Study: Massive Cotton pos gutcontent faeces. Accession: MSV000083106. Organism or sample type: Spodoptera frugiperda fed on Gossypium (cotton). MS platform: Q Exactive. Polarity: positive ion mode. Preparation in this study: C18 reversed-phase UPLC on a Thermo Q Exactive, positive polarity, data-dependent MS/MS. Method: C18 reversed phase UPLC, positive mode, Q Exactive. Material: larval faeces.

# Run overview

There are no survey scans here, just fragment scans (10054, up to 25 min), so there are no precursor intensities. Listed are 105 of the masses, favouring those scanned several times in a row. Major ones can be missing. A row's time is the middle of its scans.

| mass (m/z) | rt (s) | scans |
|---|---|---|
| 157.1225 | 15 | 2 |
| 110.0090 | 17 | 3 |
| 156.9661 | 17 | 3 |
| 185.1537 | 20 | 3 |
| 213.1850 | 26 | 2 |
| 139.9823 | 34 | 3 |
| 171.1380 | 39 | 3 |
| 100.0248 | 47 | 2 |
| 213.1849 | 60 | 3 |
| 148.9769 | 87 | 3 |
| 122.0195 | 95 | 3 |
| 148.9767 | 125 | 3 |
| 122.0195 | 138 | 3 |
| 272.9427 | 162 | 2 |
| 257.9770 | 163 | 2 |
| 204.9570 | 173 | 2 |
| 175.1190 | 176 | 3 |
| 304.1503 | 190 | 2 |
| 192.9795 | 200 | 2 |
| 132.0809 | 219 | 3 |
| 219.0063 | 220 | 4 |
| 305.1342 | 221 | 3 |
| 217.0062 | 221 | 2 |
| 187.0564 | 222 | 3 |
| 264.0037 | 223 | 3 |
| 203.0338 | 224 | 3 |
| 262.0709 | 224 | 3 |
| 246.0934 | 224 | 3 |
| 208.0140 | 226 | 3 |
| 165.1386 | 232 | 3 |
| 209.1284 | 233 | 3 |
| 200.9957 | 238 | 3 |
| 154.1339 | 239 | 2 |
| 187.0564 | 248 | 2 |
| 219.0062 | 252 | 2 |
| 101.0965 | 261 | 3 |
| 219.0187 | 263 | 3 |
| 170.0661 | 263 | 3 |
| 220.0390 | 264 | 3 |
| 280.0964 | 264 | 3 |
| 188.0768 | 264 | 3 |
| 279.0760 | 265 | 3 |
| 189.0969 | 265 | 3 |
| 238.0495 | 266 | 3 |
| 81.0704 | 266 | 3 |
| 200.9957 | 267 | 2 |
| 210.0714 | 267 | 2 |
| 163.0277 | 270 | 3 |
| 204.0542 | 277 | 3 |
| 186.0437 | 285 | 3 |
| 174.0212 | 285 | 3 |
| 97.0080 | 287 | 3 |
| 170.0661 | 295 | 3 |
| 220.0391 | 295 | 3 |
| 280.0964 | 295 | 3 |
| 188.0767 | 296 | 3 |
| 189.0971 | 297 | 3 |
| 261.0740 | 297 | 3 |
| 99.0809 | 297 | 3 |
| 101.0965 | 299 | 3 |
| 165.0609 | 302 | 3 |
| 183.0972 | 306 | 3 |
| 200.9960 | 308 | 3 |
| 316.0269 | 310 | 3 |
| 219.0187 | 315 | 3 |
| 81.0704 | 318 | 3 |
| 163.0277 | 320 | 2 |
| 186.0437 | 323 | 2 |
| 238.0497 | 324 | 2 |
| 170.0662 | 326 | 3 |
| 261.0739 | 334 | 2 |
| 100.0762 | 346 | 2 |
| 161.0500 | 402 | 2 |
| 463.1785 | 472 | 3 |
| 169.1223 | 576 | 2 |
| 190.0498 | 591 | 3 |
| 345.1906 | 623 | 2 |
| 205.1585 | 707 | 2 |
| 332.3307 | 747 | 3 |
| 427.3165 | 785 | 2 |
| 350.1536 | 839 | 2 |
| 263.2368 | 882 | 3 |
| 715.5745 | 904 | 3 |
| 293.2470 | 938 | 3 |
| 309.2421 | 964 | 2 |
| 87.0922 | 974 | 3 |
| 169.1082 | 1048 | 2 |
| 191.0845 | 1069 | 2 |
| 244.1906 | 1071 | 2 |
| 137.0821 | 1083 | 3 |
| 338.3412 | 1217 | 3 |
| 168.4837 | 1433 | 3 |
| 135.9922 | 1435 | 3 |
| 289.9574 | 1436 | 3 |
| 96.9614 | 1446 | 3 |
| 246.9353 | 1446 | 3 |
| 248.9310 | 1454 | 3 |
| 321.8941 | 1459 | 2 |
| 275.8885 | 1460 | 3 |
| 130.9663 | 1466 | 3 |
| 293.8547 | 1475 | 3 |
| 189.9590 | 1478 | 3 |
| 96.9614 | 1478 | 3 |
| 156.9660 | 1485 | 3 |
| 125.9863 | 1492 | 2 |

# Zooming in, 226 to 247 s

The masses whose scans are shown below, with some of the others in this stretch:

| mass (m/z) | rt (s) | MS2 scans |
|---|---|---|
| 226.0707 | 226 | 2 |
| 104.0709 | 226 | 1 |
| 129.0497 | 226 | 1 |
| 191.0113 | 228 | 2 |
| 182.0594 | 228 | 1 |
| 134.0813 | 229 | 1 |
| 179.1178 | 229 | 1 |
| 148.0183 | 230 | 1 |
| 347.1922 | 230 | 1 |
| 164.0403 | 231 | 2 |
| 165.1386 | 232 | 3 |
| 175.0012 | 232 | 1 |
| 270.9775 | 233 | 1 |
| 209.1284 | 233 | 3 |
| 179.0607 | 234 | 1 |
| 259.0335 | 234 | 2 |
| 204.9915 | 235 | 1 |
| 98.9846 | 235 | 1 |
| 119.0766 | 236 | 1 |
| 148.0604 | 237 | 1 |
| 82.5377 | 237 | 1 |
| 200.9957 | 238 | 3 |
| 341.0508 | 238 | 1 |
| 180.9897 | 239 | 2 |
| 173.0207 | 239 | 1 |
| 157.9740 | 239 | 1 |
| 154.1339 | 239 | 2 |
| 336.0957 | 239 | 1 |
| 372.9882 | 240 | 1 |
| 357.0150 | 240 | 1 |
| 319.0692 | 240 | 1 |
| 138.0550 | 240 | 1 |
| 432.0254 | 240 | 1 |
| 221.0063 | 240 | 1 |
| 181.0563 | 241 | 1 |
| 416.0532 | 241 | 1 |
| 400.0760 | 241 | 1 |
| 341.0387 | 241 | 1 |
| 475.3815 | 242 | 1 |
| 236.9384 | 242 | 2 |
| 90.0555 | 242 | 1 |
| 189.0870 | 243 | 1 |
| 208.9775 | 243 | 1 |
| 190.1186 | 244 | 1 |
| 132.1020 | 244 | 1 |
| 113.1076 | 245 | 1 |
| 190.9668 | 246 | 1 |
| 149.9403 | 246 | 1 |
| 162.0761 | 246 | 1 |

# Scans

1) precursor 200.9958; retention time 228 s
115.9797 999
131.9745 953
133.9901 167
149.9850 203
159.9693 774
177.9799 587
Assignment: Reads as inorganic or metal-containing ion.

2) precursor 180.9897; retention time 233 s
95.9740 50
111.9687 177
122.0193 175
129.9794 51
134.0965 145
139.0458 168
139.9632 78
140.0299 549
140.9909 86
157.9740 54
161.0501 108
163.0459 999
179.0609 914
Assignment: Reads as inorganic or metal-containing ion. This scan alone may not settle the call.

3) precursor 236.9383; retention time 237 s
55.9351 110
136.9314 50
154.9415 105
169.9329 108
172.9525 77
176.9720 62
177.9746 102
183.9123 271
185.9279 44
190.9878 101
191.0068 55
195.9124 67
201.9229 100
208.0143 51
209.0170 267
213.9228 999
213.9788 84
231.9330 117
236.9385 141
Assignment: Reads as inorganic or metal-containing ion.

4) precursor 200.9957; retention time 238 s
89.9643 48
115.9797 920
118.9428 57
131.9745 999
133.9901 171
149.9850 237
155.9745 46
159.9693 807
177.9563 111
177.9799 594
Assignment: Reads as inorganic or metal-containing ion.

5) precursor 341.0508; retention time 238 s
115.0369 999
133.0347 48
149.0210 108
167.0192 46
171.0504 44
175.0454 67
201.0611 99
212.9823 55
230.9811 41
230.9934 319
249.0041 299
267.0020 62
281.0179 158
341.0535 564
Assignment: Tentatively O=S(=O)(O)CC1OC(OCC(O)CO)C(O)C(O)C1O or a related isomer (C9H18O10S, [M+Na]+). Class: Glycerolipids.
Annotated peaks:
  115.0369: C3H8NaO3+
  167.0192: C4H7O7+
  171.0504: C4H11O7+
  201.0611: C5H13O8+
  230.9811: C4H7O9S+
  249.0041: C6H10NaO7S+ (loss of C3H8O3)
  341.0535: C9H18NaO10S+ (precursor)

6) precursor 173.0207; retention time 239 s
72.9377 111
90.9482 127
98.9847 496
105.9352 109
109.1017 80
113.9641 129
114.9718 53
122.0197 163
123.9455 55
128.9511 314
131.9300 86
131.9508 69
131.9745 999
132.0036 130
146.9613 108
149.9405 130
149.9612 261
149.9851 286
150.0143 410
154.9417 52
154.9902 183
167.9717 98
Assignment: C3H10O6P+; most likely C3H9O6P as [M+H]+. No structure assigned. Much of the strong signal is not assigned to this ion.

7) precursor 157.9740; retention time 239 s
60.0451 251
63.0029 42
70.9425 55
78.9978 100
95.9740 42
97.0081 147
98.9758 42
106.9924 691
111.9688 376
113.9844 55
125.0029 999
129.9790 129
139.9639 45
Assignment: Mass differences fit CO to 129.9790, CH2O2 to 111.9688. Formula: undetermined. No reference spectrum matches.

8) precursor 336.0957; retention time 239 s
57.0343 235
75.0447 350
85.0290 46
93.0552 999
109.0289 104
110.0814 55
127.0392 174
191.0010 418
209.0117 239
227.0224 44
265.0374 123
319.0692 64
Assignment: Elutes with scan 5, and together they fit one molecule, C9H18O10S, as [M+Na]+ there and [M+NH4]+ here. Tentatively O=S(=O)(O)CC1OC(OCC(O)CO)C(O)C(O)C1O or a related isomer (C9H18O10S, [M+NH4]+). Class: Glycerolipids.
Annotated peaks:
  57.0343: C3H5O+
  75.0447: C3H7O2+
  85.0290: C4H5O2+
  93.0552: C3H9O3+
  109.0289: C6H5O2+
  127.0392: C6H7O3+
  191.0010: C6H7O5S+
  209.0117: C6H9O6S+
  227.0224: C6H11O7S+
  319.0692: C9H19O10S+ (loss of NH3)

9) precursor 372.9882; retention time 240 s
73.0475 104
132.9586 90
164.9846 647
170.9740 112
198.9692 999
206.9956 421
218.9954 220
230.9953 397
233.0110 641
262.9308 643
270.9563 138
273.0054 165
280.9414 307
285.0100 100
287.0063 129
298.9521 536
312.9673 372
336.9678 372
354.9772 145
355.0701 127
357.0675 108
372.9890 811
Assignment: Reads as inorganic or metal-containing ion.

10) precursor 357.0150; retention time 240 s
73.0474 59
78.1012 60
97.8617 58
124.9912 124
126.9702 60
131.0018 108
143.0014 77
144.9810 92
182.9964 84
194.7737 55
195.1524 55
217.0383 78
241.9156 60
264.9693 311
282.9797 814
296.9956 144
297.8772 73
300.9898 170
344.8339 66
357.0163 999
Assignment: Mass differences fit C2H4O2 to 296.9956. Ranked ion formulas (unconfirmed): C14H10N2NaO6S+ 0.36. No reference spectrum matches.

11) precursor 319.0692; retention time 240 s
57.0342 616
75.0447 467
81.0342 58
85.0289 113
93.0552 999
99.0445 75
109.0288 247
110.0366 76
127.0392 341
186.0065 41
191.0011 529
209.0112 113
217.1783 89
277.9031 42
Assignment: Elutes with scan 5, and together they fit one molecule, C9H18O10S, as [M+Na]+ there and [M+H]+ here. So this ion is probably C9H19O10S+.
Chance of each structure for C9H18O10S [M+H]+:
  O=S(=O)(O)CC1OC(OCC(O)CO)C(O)C(O)C1O, p=0.48
  O=S(=O)(O)CC1OC(OC(CO)CO)C(O)C(O)C1O, p=0.12
  something else, p=0.40
Annotated peaks:
  57.0342: C3H5O+
  75.0447: C3H7O2+
  81.0342: C5H5O+
  85.0289: C4H5O2+
  93.0552: C3H9O3+
  99.0445: C5H7O2+
  109.0288: C6H5O2+
  127.0392: C6H7O3+
  191.0011: C6H7O5S+
  209.0112: C6H9O6S+

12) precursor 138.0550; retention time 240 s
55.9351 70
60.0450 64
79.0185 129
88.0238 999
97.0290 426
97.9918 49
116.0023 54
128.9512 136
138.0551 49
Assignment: The ion is C7H8NO2+. May be an in-source fragment. Much of the strong signal is not assigned to this ion.

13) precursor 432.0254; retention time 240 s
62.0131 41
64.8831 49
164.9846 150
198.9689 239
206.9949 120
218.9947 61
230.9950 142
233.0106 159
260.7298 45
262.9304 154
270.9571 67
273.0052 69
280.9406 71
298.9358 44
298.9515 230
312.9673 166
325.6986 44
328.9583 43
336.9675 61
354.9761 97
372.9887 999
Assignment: Reads as inorganic or metal-containing ion.

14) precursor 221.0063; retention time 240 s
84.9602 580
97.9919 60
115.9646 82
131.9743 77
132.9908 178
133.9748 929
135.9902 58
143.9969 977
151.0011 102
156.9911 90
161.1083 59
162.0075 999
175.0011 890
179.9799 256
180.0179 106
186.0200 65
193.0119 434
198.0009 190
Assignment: Mass differences fit CO to 193.0119, CH2O2 to 175.0011. Formula: undetermined. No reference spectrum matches.

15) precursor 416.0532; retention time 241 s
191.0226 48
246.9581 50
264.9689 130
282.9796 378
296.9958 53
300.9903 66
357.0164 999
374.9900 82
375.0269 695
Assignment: Ranked ion formulas (unconfirmed): C20H15ClNO7+ 0.33; C16H13F3N3O5S+ 0.15. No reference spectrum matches.

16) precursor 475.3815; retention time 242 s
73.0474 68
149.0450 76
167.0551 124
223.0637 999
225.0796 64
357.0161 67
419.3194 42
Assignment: Reads as siloxane background ion.

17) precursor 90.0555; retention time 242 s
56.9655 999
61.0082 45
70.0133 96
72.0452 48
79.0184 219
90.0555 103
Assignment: Tentative composition C3H8NO2+. Much of the strong signal is not assigned to this ion.

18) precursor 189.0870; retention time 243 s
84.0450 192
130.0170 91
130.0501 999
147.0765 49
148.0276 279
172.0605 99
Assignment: [M+H]+ of C7H12N2O4, probably Aceglutamide, CC(=O)NC(CCC(N)=O)C(=O)O. Class: Carboxylic acids and derivatives.
Chance of each structure for C7H12N2O4 [M+H]+:
  Aceglutamide, CC(=O)NC(CCC(N)=O)C(=O)O, p=0.76
  something else, p=0.24
Annotated peaks:
  84.0450: C4H6NO+
  130.0501: C5H8NO3+ (loss of C2H5NO)
  147.0765: C5H11N2O3+ (loss of C2H2O)
  172.0605: C7H10NO4+ (loss of NH3)

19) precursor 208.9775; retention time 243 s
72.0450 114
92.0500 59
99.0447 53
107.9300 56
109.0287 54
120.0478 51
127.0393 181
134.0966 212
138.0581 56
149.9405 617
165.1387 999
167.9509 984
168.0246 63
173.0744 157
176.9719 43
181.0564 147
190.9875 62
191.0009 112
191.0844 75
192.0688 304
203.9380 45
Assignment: Formula: undetermined. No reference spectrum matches.

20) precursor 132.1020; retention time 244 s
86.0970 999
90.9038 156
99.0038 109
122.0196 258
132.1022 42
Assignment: C6H14NO2+; most likely C6H13NO2 as [M+H]+. No structure assigned. Class: Carboxylic acids and derivatives.
Chance of each structure for C6H13NO2 [M+H]+:
  Leucine, CC(C)CC(N)C(=O)O, p=0.30
  Isoleucine, CCC(C)C(N)C(=O)O, p=0.13
  Norleucine, CCCCC(N)C(=O)O, p=0.03
  something else, p=0.54
Annotated peaks:
  86.0970: C5H12N+ (loss of CH2O2)
  132.1022: C6H14NO2+ (precursor)

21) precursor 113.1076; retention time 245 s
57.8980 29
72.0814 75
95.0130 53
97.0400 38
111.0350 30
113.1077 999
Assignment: Tentative composition C6H13N2+. This scan alone may not settle the call.

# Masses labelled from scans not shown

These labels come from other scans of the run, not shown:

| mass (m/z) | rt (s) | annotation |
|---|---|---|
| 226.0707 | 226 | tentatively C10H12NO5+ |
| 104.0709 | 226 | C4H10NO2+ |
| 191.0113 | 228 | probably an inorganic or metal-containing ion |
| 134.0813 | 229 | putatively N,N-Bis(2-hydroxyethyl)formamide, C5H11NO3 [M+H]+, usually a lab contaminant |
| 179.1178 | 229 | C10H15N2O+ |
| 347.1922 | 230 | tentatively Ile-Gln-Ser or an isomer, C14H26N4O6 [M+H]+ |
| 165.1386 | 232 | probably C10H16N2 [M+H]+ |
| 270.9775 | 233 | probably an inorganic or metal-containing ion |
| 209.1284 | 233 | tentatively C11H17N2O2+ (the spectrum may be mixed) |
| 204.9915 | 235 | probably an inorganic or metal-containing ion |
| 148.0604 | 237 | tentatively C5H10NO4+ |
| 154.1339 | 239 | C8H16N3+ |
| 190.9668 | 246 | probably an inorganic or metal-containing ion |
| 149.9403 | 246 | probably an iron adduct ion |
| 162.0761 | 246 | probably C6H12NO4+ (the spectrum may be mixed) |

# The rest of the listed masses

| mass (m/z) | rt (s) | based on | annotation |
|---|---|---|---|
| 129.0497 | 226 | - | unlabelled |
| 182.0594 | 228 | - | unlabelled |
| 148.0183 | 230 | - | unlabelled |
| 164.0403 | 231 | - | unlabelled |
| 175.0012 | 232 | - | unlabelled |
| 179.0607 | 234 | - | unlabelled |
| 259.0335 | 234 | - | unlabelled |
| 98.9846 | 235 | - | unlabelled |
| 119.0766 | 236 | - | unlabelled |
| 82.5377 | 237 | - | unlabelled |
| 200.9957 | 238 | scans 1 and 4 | probably an inorganic or metal-containing ion |
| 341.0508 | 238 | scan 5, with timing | probably [M+Na]+ of the molecule that gives 336.0957 (tentatively O=S(=O)(O)CC1OC(OCC(O)CO)C(O)C(O)C1O or an isomer) |
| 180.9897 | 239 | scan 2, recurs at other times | probably an inorganic or metal-containing ion (perhaps background, or a peak's tail) |
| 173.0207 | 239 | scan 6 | probably C3H9O6P [M+H]+ (the spectrum may be mixed) |
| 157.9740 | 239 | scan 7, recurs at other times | unlabelled (perhaps background, or a peak's tail) |
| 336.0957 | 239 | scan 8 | tentatively O=S(=O)(O)CC1OC(OCC(O)CO)C(O)C(O)C1O or an isomer, C9H18O10S [M+NH4]+ |
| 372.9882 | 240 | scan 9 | probably an inorganic or metal-containing ion |
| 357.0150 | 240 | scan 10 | unlabelled |
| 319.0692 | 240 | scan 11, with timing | probably [M+H]+ of the molecule that gives 336.0957 (tentatively O=S(=O)(O)CC1OC(OCC(O)CO)C(O)C(O)C1O or an isomer) |
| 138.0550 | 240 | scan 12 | probably C7H8NO2+ (the spectrum may be mixed) |
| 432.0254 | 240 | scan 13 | probably an inorganic or metal-containing ion |
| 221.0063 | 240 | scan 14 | unlabelled |
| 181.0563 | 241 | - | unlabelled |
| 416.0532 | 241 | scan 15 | unlabelled |
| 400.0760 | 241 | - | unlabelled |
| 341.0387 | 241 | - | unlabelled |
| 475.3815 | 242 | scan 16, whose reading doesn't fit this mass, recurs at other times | unlabelled (perhaps background, or a peak's tail) |
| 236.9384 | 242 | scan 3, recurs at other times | probably an inorganic or metal-containing ion (perhaps background, or a peak's tail) |
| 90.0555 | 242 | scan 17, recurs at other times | tentatively C3H8NO2+ (the spectrum may be mixed) (perhaps background, or a peak's tail) |
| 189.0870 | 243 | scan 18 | likely Aceglutamide, C7H12N2O4 [M+H]+ |
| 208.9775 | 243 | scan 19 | unlabelled |
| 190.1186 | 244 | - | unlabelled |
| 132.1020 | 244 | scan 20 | probably C6H13NO2 [M+H]+ |
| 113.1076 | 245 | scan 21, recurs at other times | tentatively C6H13N2+ (perhaps background, or a peak's tail) |

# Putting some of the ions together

- At 239 s, 3 masses probably come from one molecule, tentatively O=S(=O)(O)CC1OC(OCC(O)CO)C(O)C(O)C1O or an isomer (C9H18O10S): 336.0957 [M+NH4]+, 319.0692 [M+H]+ and 341.0508 [M+Na]+.